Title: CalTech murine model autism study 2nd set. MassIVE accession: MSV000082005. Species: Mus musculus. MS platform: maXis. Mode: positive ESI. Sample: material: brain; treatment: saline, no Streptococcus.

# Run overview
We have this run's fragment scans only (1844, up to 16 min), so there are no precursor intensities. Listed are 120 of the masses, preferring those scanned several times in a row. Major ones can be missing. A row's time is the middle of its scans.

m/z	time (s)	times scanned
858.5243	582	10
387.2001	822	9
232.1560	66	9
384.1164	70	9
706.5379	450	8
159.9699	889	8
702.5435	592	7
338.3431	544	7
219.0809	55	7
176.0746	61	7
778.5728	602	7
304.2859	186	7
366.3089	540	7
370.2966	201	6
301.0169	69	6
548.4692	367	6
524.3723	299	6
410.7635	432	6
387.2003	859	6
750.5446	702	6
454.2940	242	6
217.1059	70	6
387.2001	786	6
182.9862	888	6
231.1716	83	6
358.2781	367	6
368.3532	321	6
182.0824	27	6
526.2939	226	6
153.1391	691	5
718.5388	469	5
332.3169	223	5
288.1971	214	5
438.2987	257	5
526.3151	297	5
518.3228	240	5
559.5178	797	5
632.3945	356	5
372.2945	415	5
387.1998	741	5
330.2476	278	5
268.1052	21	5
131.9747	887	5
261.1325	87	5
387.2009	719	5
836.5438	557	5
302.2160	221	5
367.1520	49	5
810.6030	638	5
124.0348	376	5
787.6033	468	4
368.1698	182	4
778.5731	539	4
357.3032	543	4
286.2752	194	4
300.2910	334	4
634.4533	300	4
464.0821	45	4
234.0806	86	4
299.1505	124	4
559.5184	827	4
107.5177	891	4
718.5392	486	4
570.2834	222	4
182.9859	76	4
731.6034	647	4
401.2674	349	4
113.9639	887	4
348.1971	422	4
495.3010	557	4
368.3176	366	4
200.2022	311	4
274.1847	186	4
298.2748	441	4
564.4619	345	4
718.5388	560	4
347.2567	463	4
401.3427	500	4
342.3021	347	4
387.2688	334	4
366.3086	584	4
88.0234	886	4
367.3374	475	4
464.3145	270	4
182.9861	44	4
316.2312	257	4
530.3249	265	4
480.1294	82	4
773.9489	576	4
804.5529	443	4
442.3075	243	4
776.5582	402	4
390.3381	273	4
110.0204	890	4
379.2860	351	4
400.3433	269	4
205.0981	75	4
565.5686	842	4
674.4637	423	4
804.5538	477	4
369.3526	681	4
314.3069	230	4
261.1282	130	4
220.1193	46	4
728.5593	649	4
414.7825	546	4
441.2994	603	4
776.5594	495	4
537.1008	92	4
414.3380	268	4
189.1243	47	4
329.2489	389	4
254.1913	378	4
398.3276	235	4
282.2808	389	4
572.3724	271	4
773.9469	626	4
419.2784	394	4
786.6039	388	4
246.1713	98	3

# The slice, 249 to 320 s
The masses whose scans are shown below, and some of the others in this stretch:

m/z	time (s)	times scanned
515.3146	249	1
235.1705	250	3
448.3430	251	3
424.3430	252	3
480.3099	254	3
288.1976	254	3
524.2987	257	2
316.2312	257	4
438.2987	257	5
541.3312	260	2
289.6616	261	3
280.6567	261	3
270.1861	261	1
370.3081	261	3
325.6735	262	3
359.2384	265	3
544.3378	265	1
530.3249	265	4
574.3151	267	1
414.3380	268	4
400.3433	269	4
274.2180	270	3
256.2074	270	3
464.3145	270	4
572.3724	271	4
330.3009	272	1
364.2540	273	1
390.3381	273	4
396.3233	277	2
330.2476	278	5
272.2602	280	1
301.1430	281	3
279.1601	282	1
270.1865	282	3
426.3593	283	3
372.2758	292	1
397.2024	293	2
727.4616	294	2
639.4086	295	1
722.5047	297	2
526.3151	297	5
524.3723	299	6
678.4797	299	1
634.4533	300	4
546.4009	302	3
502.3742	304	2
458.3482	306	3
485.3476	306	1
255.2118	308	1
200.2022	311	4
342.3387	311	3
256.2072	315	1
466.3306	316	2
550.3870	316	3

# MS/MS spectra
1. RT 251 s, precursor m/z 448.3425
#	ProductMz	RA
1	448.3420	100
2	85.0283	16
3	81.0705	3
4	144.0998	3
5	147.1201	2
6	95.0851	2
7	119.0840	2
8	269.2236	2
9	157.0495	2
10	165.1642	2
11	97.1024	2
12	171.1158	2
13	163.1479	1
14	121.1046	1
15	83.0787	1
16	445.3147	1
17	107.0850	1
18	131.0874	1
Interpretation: Ion formula C27H46NO4+; adduct and structure open.
Peak formulas, by exact mass: 81.0705 = C6H9+; 85.0283 = C4H5O2+; 95.0851 = C7H11+; 107.0850 = C8H11+; 157.0495 = C7H9O4+; 163.1479 = C12H19+; 165.1642 = C12H21+; 448.3420 = C27H46NO4+ (precursor)

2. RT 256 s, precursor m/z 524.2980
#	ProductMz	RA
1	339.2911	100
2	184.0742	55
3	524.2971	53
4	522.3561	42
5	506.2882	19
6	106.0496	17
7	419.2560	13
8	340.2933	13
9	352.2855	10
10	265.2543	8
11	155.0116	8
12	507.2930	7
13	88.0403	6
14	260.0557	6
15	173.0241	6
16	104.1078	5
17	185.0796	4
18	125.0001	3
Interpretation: Likely formula C24H46NO9P ([M+H]+, ion C24H47NO9P+).
Peak formulas, by exact mass: 88.0403 = C3H6NO2+; 104.1078 = C5H14NO+; 106.0496 = C3H8NO3+; 155.0116 = C3H8O5P+; 184.0742 = C5H15NO4P+; 265.2543 = C18H33O+; 339.2911 = C21H39O3+; 352.2855 = C21H38NO3+; 419.2560 = C21H40O6P+; 506.2882 = C24H45NO8P+ (loss of H2O); 524.2971 = C24H47NO9P+ (precursor)

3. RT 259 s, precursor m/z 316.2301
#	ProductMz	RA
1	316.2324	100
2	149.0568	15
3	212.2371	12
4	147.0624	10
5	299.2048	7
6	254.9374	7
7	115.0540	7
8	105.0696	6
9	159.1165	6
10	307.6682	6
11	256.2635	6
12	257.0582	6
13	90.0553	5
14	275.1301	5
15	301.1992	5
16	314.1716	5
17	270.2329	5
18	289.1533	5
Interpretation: Losses from the precursor: NH3 to 299.2048. Small ions: 115.0540 C9H7+, 105.0696 C8H9+, 90.0553 C3H8NO2+.

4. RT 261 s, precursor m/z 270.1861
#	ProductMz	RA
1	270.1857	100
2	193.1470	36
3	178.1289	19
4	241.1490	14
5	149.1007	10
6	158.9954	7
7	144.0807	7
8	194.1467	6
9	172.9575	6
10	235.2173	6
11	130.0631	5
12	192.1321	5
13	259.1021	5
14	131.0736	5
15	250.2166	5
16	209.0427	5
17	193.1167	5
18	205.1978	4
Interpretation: Ion formula probably C18H24NO+.

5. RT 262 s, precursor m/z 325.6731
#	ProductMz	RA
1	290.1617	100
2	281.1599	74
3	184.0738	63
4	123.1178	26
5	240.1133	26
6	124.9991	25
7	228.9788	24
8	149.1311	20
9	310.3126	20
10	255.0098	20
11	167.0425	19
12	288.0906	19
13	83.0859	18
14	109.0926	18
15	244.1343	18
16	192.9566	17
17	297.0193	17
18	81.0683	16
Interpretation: Small ions: 123.1178 C9H15+, 83.0859 C6H11+.

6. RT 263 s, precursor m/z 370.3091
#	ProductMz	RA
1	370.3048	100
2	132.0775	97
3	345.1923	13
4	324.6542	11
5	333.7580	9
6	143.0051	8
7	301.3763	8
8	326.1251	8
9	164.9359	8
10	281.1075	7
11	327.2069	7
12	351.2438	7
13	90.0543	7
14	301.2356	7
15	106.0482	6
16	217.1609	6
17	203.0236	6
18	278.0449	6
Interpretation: Small ions: 90.0543 C3H8NO2+.

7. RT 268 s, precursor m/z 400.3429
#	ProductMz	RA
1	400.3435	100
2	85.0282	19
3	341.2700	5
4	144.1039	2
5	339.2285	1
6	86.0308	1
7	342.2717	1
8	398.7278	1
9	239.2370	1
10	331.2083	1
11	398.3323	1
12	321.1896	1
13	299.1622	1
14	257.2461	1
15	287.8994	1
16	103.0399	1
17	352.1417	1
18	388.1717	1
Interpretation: Ion formula C23H46NO4+; adduct and structure open. A better scan would help confirm this.
Peak formulas, by exact mass: 85.0282 = C4H5O2+; 239.2370 = C16H31O+; 341.2700 = C20H37O4+ (loss of C3H9N); 400.3435 = C23H46NO4+ (precursor)

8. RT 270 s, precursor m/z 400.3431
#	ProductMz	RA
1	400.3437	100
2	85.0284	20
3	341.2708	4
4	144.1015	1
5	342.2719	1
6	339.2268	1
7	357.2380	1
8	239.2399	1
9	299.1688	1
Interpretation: Lipid: CAR 16:0 (C23H45NO4, [M+H]+). The spectrum gives chain length, not branching or attachment site.
Peak formulas, by exact mass: 85.0284 = C4H5O2+; 144.1015 = C7H14NO2+; 341.2708 = C20H37O4+ (loss of C3H9N); 400.3437 = C23H46NO4+ (precursor)

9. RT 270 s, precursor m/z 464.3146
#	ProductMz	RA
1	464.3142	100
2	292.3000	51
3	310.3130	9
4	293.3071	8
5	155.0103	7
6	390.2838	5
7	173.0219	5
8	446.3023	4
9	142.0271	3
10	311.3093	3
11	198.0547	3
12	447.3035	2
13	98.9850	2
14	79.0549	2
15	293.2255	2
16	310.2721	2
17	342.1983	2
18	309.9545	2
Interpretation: Tentative: LPE O-18:2 (C23H46NO6P, [M+H]+). The chain is known only by its carbons and double bonds.
Peak formulas, by exact mass: 155.0103 = C3H8O5P+; 173.0219 = C3H10O6P+; 292.3000 = C20H38N+; 446.3023 = C23H45NO5P+ (loss of H2O); 464.3142 = C23H47NO6P+ (precursor)

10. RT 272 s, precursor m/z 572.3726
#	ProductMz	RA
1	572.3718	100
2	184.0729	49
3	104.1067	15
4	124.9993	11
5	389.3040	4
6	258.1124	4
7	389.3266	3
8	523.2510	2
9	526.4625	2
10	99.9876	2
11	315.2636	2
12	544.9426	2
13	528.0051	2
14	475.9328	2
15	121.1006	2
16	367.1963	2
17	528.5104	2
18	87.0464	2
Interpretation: LPC 22:4, C30H54NO7P, [M+H]+; lysophosphatidylcholine by its class-specific fragments.
Peak formulas, by exact mass: 104.1067 = C5H14NO+; 121.1006 = C9H13+; 124.9993 = C2H6O4P+; 184.0729 = C5H15NO4P+; 258.1124 = C15H16NO3+; 389.3040 = C25H41O3+; 572.3718 = C30H55NO7P+ (precursor)

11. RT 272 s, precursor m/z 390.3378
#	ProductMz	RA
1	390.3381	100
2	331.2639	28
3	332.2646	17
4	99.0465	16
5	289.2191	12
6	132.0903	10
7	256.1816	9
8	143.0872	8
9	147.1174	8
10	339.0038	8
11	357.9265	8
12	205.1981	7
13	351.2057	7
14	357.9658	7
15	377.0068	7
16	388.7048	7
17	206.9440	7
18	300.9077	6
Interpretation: Ion formula probably C25H44NO2+.

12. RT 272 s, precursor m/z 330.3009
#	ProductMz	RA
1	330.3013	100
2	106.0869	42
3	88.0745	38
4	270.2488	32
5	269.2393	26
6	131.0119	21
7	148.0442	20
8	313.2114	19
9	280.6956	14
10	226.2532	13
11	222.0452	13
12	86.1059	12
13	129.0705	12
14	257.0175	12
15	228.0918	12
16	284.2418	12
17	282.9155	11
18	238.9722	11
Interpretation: Ion formula C19H40NO3+; adduct and structure open.

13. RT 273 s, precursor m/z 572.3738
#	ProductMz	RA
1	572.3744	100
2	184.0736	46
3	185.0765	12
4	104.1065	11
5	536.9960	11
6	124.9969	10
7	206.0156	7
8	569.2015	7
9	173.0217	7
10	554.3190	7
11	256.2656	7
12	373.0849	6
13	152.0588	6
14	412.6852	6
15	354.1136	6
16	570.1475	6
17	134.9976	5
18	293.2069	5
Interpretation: LPC 22:4, C30H54NO7P, [M+H]+; lysophosphatidylcholine by its class-specific fragments.
Peak formulas, by exact mass: 104.1065 = C5H14NO+; 173.0217 = C3H10O6P+; 184.0736 = C5H15NO4P+; 572.3744 = C30H55NO7P+ (precursor)

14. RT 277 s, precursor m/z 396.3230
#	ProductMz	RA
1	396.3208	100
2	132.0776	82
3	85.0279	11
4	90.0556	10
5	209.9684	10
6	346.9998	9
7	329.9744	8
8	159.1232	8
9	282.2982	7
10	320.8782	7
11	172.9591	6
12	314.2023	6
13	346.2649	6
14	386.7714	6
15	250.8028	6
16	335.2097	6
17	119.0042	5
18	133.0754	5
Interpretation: Ion formula probably C22H42N3O3+. Class: Carboxylic acids and derivatives.
Peak formulas, by exact mass: 85.0279 = C4H5O2+; 90.0556 = C3H8NO2+; 132.0776 = C4H10N3O2+; 133.0754 = C8H9N2+; 396.3208 = C22H42N3O3+ (precursor)

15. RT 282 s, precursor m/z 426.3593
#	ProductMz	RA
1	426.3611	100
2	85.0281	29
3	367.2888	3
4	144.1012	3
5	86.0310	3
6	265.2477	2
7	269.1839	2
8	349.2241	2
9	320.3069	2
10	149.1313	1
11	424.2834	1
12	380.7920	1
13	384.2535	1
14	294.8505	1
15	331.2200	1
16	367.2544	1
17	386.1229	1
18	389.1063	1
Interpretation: Ion formula C25H48NO4+; adduct and structure open.
Peak formulas, by exact mass: 85.0281 = C4H5O2+; 144.1012 = C7H14NO2+; 426.3611 = C25H48NO4+ (precursor)

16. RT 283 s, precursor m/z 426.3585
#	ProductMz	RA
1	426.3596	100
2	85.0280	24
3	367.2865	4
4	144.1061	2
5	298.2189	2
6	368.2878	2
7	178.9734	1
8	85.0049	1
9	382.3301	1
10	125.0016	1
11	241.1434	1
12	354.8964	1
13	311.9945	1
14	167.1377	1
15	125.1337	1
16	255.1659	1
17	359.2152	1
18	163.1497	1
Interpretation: Ion formula C25H48NO4+; adduct and structure open. Class: Fatty Acyls.
Peak formulas, by exact mass: 85.0280 = C4H5O2+; 241.1434 = C13H21O4+; 367.2865 = C22H39O4+ (loss of C3H9N); 382.3301 = C23H44NO3+ (loss of C2H4O); 426.3596 = C25H48NO4+ (precursor)

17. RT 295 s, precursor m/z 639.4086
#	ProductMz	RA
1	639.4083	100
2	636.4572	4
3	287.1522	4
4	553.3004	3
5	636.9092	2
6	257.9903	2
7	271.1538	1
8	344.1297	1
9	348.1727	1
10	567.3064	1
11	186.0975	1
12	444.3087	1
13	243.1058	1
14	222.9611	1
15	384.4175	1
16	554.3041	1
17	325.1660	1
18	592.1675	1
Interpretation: Ion formula probably C33H60NaO10+. Another ion of the same compound would help confirm this.

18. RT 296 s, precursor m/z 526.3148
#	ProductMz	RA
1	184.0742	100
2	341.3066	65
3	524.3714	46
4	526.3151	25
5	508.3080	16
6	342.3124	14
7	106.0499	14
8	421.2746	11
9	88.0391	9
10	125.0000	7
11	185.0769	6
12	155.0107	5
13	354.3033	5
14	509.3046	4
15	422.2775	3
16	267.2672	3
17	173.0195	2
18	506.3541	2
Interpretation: Lipid LPS 18:0 (C24H48NO9P, [M+H]+); chains and positions are not fixed.
Peak formulas, by exact mass: 88.0391 = C3H6NO2+; 106.0499 = C3H8NO3+; 125.0000 = C2H6O4P+; 155.0107 = C3H8O5P+; 184.0742 = C5H15NO4P+; 341.3066 = C21H41O3+; 421.2746 = C21H42O6P+; 526.3151 = C24H49NO9P+ (precursor)

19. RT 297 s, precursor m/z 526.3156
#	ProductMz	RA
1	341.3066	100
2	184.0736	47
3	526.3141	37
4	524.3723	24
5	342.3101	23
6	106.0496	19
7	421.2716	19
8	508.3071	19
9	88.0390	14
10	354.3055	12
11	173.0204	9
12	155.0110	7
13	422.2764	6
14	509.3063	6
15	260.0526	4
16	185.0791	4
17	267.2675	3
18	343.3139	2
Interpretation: Lipid LPS 18:0 (C24H48NO9P, [M+H]+); chains and positions are not fixed.
Peak formulas, by exact mass: 88.0390 = C3H6NO2+; 106.0496 = C3H8NO3+; 155.0110 = C3H8O5P+; 173.0204 = C3H10O6P+; 184.0736 = C5H15NO4P+; 260.0526 = C6H15NO8P+; 341.3066 = C21H41O3+; 421.2716 = C21H42O6P+; 508.3071 = C24H47NO8P+ (loss of H2O); 526.3141 = C24H49NO9P+ (precursor)

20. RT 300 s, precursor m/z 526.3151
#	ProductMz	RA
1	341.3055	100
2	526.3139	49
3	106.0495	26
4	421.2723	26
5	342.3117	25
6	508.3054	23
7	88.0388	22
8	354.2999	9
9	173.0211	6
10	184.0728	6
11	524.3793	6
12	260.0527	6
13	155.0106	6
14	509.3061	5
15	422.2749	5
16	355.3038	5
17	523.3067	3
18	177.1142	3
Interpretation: Lipid LPS 18:0 (C24H48NO9P, [M+H]+); chains and positions are not fixed.
Peak formulas, by exact mass: 88.0388 = C3H6NO2+; 106.0495 = C3H8NO3+; 155.0106 = C3H8O5P+; 173.0211 = C3H10O6P+; 184.0728 = C5H15NO4P+; 260.0527 = C6H15NO8P+; 341.3055 = C21H41O3+; 354.2999 = C21H40NO3+; 421.2723 = C21H42O6P+; 508.3054 = C24H47NO8P+ (loss of H2O); 526.3139 = C24H49NO9P+ (precursor)

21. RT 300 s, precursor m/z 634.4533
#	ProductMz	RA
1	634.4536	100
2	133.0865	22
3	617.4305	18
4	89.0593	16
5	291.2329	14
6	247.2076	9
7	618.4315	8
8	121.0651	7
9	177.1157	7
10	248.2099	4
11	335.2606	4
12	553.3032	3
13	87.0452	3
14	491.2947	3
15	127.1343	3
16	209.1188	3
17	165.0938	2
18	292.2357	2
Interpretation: Ion formula C33H64NO10+; adduct and structure open.
Peak formulas, by exact mass: 89.0593 = C4H9O2+; 121.0651 = C8H9O+; 133.0865 = C6H13O3+; 177.1157 = C11H15NO+•; 209.1188 = C12H17O3+; 247.2076 = C17H27O+; 291.2329 = C19H31O2+; 617.4305 = C33H61O10+ (loss of NH3); 634.4536 = C33H64NO10+ (precursor)

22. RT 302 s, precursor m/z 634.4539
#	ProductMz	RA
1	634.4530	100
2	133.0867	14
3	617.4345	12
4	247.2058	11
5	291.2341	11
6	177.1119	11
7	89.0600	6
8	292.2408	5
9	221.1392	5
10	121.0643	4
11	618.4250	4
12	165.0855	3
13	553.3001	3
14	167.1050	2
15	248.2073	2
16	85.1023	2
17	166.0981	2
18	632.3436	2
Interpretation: Ion formula C33H64NO10+; adduct and structure open.
Peak formulas, by exact mass: 85.1023 = C6H13+; 89.0600 = C4H9O2+; 121.0643 = C8H9O+; 133.0867 = C6H13O3+; 177.1119 = C8H17O4+; 221.1392 = C10H21O5+; 247.2058 = C17H27O+; 291.2341 = C19H31O2+; 292.2408 = C19H32O2+•; 618.4250 = C32H60NO10+ (loss of CH4); 634.4530 = C33H64NO10+ (precursor)

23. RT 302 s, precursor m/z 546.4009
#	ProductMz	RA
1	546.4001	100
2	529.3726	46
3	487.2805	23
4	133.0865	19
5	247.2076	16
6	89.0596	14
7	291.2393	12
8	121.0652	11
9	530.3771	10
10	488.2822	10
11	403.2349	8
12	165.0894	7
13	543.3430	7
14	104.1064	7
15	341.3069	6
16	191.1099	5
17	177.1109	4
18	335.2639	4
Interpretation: Ion formula C29H56NO8+; adduct and structure open.
Peak formulas, by exact mass: 121.0652 = C8H9O+; 247.2076 = C17H27O+; 341.3069 = C21H41O3+; 403.2349 = C20H35O8+; 529.3726 = C29H53O8+ (loss of NH3); 546.4001 = C29H56NO8+ (precursor)

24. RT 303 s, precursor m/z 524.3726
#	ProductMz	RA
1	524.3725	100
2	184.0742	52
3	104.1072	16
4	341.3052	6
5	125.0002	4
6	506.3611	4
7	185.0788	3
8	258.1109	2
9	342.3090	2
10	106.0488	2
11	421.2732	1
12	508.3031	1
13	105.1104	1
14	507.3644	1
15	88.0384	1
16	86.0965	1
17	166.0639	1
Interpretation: LPC 18:0, C26H54NO7P, [M+H]+; lysophosphatidylcholine by its class-specific fragments.
Peak formulas, by exact mass: 104.1072 = C5H14NO+; 125.0002 = C2H6O4P+; 184.0742 = C5H15NO4P+; 341.3052 = C21H41O3+; 506.3611 = C26H53NO6P+ (loss of H2O); 524.3725 = C26H55NO7P+ (precursor)

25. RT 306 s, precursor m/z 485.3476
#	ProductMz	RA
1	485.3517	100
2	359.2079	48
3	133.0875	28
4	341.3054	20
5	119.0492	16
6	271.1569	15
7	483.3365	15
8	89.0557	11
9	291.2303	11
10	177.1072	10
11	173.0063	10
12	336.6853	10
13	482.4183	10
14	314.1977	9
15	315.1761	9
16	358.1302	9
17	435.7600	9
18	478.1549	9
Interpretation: Ion formula probably C27H49O7+.

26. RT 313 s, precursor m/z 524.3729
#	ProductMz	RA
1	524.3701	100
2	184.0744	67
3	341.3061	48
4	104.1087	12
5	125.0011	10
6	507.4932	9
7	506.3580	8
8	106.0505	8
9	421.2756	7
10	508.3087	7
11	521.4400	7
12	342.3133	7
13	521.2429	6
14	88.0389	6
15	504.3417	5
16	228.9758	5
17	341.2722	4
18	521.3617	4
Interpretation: Ion formula C26H55NO7P+; adduct and structure open. Class: Glycerophospholipids.
Peak formulas, by exact mass: 88.0389 = C3H6NO2+; 106.0505 = C3H8NO3+; 184.0744 = C5H15NO4P+; 341.3061 = C21H41O3+; 524.3701 = C26H55NO7P+ (precursor)

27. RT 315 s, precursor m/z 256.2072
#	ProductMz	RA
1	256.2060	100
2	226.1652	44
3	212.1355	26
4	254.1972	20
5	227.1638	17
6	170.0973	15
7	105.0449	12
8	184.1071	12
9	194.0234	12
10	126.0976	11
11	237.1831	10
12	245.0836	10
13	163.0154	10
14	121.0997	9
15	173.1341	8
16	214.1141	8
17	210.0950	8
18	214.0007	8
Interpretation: Small ions: 170.0973 C12H12N+.

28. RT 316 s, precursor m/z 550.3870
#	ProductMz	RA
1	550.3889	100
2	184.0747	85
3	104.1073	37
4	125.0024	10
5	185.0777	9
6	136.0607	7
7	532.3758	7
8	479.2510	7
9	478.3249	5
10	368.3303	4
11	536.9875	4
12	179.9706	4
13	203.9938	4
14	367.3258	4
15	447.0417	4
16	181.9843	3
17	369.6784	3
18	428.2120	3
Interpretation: Fragments are those of a lysophosphatidylcholine. Mass fits LPC 20:1, C28H56NO7P, as [M+H]+.
Peak formulas, by exact mass: 104.1073 = C5H14NO+; 136.0607 = C4H10NO4+; 179.9706 = C3H3NO6P+; 181.9843 = C3H5NO6P+; 184.0747 = C5H15NO4P+; 368.3303 = C26H42N+; 532.3758 = C28H55NO6P+ (loss of H2O); 550.3889 = C28H57NO7P+ (precursor)

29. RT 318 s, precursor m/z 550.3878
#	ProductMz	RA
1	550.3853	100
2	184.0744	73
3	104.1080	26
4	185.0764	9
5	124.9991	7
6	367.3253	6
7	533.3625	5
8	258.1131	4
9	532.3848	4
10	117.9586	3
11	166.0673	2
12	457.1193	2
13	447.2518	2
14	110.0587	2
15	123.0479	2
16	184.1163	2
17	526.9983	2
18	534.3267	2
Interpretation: Lipid: LPC 20:1 (C28H56NO7P, [M+H]+).
Peak formulas, by exact mass: 104.1080 = C5H14NO+; 124.9991 = C2H6O4P+; 184.0744 = C5H15NO4P+; 533.3625 = C28H54O7P+ (loss of NH3); 550.3853 = C28H57NO7P+ (precursor)

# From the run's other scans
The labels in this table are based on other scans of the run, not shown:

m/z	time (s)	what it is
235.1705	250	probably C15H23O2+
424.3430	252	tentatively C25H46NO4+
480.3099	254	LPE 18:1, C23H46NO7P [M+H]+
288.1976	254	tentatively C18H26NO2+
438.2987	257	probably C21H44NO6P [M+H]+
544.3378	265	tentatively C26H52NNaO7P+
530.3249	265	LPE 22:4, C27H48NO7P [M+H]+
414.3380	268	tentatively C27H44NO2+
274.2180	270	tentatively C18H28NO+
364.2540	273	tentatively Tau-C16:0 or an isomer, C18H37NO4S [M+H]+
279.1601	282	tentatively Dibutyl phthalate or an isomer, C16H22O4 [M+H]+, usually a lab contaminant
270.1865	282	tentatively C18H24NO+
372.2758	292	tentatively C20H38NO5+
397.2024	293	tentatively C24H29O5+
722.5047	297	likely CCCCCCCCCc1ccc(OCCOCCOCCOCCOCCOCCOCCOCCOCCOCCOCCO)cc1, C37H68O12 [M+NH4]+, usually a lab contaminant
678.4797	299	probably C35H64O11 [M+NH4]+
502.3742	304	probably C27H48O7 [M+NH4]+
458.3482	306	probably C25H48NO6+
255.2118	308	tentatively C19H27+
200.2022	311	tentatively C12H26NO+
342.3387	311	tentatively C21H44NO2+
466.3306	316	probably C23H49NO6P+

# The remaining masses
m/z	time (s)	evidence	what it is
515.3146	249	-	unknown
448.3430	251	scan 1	C27H46NO4+
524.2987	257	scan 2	probably C24H46NO9P [M+H]+
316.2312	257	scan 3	unknown
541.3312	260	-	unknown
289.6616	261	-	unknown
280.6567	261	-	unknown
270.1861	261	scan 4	tentatively C18H24NO+
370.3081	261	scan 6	unknown
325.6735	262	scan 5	unknown
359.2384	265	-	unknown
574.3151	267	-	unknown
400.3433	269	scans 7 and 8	CAR 16:0, C23H45NO4 [M+H]+
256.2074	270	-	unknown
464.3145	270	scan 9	tentatively LPE O-18:2 or an isomer, C23H46NO6P [M+H]+
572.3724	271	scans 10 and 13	LPC 22:4, C30H54NO7P [M+H]+
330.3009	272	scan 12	probably C19H40NO3+
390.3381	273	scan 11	tentatively C25H44NO2+
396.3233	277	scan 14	tentatively C22H42N3O3+
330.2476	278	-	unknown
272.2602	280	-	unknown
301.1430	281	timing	probably [M+Na]+ of the molecule that gives 279.1601 (tentatively Dibutyl phthalate or an isomer), usually a lab contaminant
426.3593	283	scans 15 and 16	C25H48NO4+
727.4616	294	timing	probably [M+Na]+ of the molecule that gives 722.5047 (C37H68O12), usually a lab contaminant
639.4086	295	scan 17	tentatively C33H60NaO10+
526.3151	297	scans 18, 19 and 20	LPS 18:0, C24H48NO9P [M+H]+
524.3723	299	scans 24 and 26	LPC 18:0, C26H54NO7P [M+H]+
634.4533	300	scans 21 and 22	C33H64NO10+
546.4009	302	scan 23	C29H56NO8+
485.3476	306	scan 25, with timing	probably [M+H]+ of the molecule that gives 502.3742 (C27H48O7)
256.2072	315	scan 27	unknown
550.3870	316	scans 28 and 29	LPC 20:1, C28H56NO7P [M+H]+

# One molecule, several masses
- At 282 s, 2 masses probably come from one molecule, tentatively Dibutyl phthalate or an isomer (C16H22O4), usually a lab contaminant: 279.1601 [M+H]+ and 301.1430 [M+Na]+.
- At 297 s, 2 masses probably come from one molecule, likely CCCCCCCCCc1ccc(OCCOCCOCCOCCOCCOCCOCCOCCOCCOCCOCCO)cc1 (C37H68O12), usually a lab contaminant: 722.5047 [M+NH4]+ and 727.4616 [M+Na]+.
- At 304 s, 2 masses probably come from one molecule, C27H48O7: 502.3742 [M+NH4]+ and 485.3476 [M+H]+.